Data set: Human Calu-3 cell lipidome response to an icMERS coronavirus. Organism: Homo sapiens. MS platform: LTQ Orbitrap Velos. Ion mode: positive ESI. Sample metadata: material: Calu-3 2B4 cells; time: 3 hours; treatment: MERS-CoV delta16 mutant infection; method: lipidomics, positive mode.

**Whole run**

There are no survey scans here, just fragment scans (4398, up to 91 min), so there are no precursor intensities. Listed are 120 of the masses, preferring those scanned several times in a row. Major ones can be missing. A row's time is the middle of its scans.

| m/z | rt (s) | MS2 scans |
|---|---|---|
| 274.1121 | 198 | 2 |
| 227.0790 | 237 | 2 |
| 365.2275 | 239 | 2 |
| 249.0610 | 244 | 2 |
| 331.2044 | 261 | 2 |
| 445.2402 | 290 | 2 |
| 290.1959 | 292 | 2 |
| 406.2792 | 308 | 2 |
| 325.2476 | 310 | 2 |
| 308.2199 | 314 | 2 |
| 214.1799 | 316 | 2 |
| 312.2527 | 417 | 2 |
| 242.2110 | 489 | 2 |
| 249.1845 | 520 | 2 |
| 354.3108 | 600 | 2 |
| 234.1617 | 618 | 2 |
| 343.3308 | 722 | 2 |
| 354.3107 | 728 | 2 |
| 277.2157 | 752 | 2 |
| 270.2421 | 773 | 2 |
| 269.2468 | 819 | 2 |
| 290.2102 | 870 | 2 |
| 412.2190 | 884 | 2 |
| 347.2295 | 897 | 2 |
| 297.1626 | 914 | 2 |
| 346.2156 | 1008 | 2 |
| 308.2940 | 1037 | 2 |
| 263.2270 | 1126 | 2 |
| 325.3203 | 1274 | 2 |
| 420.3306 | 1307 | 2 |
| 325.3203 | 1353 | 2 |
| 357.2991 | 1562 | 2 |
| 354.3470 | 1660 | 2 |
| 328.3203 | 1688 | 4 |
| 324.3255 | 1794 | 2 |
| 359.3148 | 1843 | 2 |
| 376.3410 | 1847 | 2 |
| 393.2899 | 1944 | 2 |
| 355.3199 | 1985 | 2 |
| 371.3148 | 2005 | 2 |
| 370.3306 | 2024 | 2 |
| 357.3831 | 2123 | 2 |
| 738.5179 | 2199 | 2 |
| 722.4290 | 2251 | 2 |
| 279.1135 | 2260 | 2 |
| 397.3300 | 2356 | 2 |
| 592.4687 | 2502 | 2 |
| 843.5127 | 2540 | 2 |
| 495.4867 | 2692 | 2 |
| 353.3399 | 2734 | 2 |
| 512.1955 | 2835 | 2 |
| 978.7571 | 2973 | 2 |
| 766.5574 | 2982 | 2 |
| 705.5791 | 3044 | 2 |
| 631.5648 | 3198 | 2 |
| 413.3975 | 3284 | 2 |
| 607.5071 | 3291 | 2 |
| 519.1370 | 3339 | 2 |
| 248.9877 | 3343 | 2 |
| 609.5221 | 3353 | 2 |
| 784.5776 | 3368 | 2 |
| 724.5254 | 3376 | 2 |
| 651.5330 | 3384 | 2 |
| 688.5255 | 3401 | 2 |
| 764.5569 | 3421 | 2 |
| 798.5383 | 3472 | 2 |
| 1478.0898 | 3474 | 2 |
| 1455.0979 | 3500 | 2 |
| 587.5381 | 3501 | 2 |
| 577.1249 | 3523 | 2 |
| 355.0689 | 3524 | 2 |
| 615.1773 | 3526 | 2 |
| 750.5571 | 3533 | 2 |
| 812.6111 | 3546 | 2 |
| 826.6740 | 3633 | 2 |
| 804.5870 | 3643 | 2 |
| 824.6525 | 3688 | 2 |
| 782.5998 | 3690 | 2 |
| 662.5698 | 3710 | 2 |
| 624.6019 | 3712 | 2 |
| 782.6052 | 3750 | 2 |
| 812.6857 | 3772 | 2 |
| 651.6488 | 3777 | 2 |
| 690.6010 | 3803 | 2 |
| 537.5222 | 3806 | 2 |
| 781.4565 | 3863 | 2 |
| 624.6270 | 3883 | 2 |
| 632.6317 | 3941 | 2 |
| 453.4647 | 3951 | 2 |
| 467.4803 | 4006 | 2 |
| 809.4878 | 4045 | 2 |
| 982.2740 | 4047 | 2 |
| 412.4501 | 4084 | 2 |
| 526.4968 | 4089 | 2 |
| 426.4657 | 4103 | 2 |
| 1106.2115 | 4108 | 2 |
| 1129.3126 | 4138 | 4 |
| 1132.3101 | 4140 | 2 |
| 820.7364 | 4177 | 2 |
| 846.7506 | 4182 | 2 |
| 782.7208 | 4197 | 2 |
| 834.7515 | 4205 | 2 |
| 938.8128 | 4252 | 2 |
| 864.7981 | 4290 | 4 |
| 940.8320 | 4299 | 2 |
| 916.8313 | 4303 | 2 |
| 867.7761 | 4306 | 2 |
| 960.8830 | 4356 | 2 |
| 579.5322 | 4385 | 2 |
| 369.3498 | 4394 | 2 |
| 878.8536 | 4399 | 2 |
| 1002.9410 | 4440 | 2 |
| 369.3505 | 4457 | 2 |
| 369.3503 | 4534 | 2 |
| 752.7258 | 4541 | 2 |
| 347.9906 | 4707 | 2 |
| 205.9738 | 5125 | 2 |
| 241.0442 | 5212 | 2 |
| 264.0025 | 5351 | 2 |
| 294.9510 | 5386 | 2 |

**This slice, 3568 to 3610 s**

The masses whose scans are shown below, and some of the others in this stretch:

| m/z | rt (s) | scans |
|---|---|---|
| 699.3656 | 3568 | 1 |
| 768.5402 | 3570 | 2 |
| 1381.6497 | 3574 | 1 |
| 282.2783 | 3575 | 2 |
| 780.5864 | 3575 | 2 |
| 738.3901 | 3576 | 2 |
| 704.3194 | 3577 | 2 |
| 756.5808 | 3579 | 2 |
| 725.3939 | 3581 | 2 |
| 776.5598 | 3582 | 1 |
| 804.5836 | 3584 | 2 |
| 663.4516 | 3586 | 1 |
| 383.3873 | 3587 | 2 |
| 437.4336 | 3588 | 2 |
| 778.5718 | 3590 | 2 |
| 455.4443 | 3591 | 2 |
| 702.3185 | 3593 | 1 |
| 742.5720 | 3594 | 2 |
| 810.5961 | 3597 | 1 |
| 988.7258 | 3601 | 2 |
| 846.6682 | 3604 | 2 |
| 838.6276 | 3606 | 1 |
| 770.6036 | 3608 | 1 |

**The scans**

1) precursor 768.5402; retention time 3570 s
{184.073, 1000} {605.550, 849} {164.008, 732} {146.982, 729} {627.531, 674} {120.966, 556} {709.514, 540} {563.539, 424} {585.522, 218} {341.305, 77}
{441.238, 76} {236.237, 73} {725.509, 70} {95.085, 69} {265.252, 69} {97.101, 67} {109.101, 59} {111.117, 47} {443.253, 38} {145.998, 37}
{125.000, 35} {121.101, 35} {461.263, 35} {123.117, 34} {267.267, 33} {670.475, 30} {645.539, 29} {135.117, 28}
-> By mass alone: 109.101 C8H13+, 97.101 C7H13+, 95.085 C7H11+.

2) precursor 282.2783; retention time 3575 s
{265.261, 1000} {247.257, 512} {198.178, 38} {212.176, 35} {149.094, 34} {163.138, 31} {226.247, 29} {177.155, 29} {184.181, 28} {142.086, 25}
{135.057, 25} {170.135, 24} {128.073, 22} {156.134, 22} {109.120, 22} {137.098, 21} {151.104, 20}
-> Tentative composition C18H36NO+. Much of the strong signal is not assigned to this ion.

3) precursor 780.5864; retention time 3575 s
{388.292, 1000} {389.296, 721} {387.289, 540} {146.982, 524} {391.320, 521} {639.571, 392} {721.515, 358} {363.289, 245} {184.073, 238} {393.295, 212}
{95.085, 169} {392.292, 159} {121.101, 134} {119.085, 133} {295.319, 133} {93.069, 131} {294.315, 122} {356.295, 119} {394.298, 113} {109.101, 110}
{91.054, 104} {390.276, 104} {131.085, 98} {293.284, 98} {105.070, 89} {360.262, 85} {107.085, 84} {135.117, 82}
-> Tentative composition C45H83NO7P+. A better scan would help confirm this. Estimated probability 0.75.
Peak formulas, by exact mass:
721.515 = C42H74O7P+
639.571 = C43H75O3+
392.292 = C20H43NO4P+
391.320 = C25H43O3+
390.276 = C20H41NO4P+
387.289 = C25H39O3+
363.289 = C23H39O3+
356.295 = C24H38NO+
294.315 = C20H40N+
293.284 = C20H37O+
184.073 = C5H15NO4P+
135.117 = C10H15+
131.085 = C10H11+
121.101 = C9H13+
119.085 = C9H11+
109.101 = C8H13+
107.085 = C8H11+
105.070 = C8H9+
95.085 = C7H11+
93.069 = C7H9+
91.054 = C7H7+

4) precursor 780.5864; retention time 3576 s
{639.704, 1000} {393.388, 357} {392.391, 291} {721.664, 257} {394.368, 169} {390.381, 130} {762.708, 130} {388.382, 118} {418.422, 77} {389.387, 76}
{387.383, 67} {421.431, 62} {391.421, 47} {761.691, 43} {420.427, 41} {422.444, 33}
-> Tentative composition C45H83NO7P+. A better scan would help confirm this. Much of the strong signal is not assigned to this ion.

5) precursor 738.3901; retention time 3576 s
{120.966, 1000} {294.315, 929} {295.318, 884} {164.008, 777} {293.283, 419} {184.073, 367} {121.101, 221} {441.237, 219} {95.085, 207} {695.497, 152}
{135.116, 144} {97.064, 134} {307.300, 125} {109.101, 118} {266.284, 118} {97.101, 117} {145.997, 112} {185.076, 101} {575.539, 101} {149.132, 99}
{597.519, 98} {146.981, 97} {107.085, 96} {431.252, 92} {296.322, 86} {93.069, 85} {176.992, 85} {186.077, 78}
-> By mass alone: 149.132 C11H17+, 135.116 C10H15+, 121.101 C9H13+, 109.101 C8H13+, 107.085 C8H11+, 97.101 C7H13+, 95.085 C7H11+, 93.069 C7H9+.

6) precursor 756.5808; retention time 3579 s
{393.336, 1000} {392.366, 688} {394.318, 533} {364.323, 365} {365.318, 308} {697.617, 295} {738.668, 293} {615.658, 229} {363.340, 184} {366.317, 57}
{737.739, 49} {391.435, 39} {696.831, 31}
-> Tentative composition C43H81NO7P+. What was isolated is the M+2 isotope of that ion.

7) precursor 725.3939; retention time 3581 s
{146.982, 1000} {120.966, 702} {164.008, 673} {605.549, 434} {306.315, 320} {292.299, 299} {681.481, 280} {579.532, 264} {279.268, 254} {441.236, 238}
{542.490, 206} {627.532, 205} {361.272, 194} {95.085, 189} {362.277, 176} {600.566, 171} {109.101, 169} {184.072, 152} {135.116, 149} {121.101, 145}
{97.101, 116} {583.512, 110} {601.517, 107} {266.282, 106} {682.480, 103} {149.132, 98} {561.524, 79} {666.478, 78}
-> By mass alone: 149.132 C11H17+, 135.116 C10H15+, 121.101 C9H13+, 109.101 C8H13+, 97.101 C7H13+, 95.085 C7H11+.

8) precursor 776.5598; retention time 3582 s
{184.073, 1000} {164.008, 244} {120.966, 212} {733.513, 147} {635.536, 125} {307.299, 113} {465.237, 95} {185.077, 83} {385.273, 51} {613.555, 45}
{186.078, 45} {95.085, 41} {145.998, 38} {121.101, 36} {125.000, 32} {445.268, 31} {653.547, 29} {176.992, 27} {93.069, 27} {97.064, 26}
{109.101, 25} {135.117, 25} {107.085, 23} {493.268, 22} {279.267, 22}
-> Tentative composition C45H79NO7P+. A better scan would help confirm this. Estimated probability 0.61.
Peak formulas, by exact mass:
733.513 = C43H74O7P+
613.555 = C41H73O3+
385.273 = C25H37O3+
307.299 = C21H39O+
184.073 = C5H15NO4P+
95.085 = C7H11+

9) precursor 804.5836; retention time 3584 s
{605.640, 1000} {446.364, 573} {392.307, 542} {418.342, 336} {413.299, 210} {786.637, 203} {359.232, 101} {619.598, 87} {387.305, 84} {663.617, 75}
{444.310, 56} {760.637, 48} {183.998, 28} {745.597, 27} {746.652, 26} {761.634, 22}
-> Composition C47H83NO7P+; not identified further. A better scan would help confirm this. Estimated probability 0.90.
Peak formulas, by exact mass:
446.364 = C28H48NO3+
444.310 = C27H42NO4+
418.342 = C23H49NO3P+
387.305 = C29H39+
359.232 = C19H36O4P+

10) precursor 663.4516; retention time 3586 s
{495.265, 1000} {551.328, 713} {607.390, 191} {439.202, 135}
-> Likely Tris(2,4-di-tert-butylphenyl)phosphate, CC(C)(C)c1ccc(OP(=O)(Oc2ccc(C(C)(C)C)cc2C(C)(C)C)Oc2ccc(C(C)(C)C)cc2C(C)(C)C)c(C(C)(C)C)c1 or a close isomer (C42H63O4P, [M+H]+). Estimated probability 0.75. Likely class: Organic phosphoric acids and derivatives.
Peak formulas, by exact mass:
607.390 = C38H56O4P+
551.328 = C34H48O4P+
495.265 = C30H40O4P+
439.202 = C26H32O4P+
Structure candidates for C42H63O4P [M+H]+, most likely first:
Tris(2,4-di-tert-butylphenyl)phosphate, CC(C)(C)c1ccc(OP(=O)(Oc2ccc(C(C)(C)C)cc2C(C)(C)C)Oc2ccc(C(C)(C)C)cc2C(C)(C)C)c(C(C)(C)C)c1, p=0.40
tris(3,5-ditert-butylphenyl) phosphate, CC(C)(C)c1cc(OP(=O)(Oc2cc(C(C)(C)C)cc(C(C)(C)C)c2)Oc2cc(C(C)(C)C)cc(C(C)(C)C)c2)cc(C(C)(C)C)c1, p=0.04
other, p=0.56

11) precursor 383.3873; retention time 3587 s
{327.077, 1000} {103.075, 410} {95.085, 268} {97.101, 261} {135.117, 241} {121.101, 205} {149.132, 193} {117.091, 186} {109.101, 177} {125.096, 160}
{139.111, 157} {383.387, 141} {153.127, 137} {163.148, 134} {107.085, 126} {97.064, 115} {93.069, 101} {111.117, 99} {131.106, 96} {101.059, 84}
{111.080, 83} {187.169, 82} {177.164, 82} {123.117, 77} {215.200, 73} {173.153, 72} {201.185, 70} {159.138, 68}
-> Likely formula C25H50O2 ([M+H]+, ion C25H51O2+). Estimated probability 0.87. Likely class: Fatty Acyls.
Peak formulas, by exact mass:
383.387 = C25H51O2+ (precursor)
215.200 = C13H27O2+
201.185 = C12H25O2+
187.169 = C11H23O2+
177.164 = C13H21+
173.153 = C10H21O2+
163.148 = C12H19+
159.138 = C9H19O2+
153.127 = C10H17O+
149.132 = C11H17+
139.111 = C9H15O+
135.117 = C10H15+
131.106 = C7H15O2+
125.096 = C8H13O+
123.117 = C9H15+
121.101 = C9H13+
117.091 = C6H13O2+
111.117 = C8H15+
111.080 = C7H11O+
109.101 = C8H13+
107.085 = C8H11+
103.075 = C5H11O2+
101.059 = C5H9O2+
97.101 = C7H13+
97.064 = C6H9O+
95.085 = C7H11+
93.069 = C7H9+
Structure candidates for C25H50O2 [M+H]+, most likely first:
Methyl tetracosanoate, CCCCCCCCCCCCCCCCCCCCCCCC(=O)OC, p=0.38
other, p=0.62

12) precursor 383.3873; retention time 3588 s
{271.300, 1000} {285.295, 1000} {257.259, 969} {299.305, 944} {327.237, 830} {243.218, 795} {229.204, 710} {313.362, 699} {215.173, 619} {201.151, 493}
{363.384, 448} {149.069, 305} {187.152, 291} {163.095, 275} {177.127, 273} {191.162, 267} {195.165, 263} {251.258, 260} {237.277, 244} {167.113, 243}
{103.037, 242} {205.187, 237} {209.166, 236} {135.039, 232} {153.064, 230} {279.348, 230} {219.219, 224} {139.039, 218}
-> Tentative composition C25H51O2+. Much of the strong signal is not assigned to this ion.

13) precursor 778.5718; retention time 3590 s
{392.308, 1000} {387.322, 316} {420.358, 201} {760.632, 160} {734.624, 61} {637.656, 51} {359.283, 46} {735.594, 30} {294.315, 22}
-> Composition C45H81NO7P+; not identified further. Estimated probability 0.98. Likely class: Glycerophospholipids. A better scan would help confirm this.
Peak formulas, by exact mass:
420.358 = C23H51NO3P+

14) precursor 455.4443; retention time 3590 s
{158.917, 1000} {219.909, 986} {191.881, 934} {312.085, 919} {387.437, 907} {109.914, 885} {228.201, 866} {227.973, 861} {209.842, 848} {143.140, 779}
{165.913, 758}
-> Tentative composition C29H59O3+. A better scan would help confirm this.

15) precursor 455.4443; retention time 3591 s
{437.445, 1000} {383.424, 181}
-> Tentative composition C29H59O3+. A better scan would help confirm this. Much of the strong signal is not assigned to this ion.

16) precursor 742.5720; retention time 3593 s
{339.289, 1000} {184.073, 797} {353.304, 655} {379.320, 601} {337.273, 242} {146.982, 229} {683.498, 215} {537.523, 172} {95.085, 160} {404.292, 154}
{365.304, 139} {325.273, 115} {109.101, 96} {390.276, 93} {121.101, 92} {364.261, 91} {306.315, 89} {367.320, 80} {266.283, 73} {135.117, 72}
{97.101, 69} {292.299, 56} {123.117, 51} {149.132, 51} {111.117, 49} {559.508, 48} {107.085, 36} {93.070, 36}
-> Tentative composition C42H81NO7P+.
Peak formulas, by exact mass:
683.498 = C39H72O7P+
559.508 = C37H67O3+
537.523 = C35H69O3+
404.292 = C21H43NO4P+
390.276 = C20H41NO4P+
379.320 = C24H43O3+
367.320 = C23H43O3+
365.304 = C23H41O3+
364.261 = C18H39NO4P+
353.304 = C22H41O3+
339.289 = C21H39O3+
337.273 = C21H37O3+
325.273 = C20H37O3+
306.315 = C21H40N+
292.299 = C20H38N+
266.283 = C18H36N+
184.073 = C5H15NO4P+
149.132 = C11H17+
135.117 = C10H15+
123.117 = C9H15+
121.101 = C9H13+
111.117 = C8H15+
109.101 = C8H13+
97.101 = C7H13+
95.085 = C7H11+

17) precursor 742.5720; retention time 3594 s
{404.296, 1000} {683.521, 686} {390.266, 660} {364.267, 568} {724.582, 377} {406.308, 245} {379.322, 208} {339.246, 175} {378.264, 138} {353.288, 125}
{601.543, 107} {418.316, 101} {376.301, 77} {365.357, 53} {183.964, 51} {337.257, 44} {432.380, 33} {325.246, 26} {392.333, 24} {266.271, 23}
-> Tentative composition C42H81NO7P+.

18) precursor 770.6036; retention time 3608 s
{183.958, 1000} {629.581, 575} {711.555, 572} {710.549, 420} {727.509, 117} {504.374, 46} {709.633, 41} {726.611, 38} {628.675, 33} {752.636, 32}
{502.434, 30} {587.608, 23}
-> Tentative composition C44H85NO7P+.

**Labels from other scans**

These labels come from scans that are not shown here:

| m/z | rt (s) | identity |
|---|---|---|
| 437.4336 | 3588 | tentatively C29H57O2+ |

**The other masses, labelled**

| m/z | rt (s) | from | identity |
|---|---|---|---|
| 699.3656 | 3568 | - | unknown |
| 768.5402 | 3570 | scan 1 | unknown |
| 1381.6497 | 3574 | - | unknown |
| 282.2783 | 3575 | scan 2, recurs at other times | tentatively C18H36NO+ (the spectrum may be mixed) (perhaps background, or a peak's tail) |
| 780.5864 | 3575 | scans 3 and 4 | tentatively C45H83NO7P+ |
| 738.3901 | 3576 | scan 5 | unknown |
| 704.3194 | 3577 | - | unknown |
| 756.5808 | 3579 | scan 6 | perhaps an isotope peak of C43H81NO7P+ |
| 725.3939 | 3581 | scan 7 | unknown |
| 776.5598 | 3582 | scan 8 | tentatively C45H79NO7P+ |
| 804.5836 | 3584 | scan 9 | probably C47H83NO7P+ |
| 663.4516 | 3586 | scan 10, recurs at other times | likely Tris(2,4-di-tert-butylphenyl)phosphate or an isomer, C42H63O4P [M+H]+, usually a lab contaminant (perhaps background, or a peak's tail) |
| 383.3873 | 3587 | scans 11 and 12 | probably C25H50O2 [M+H]+ |
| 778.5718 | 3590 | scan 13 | probably C45H81NO7P+ |
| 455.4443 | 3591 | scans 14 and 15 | tentatively C29H59O3+ |
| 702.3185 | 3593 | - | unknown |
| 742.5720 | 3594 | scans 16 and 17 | tentatively C42H81NO7P+ |
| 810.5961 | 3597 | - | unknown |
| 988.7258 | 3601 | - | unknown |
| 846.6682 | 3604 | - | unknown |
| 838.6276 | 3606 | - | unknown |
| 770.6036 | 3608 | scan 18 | tentatively C44H85NO7P+ |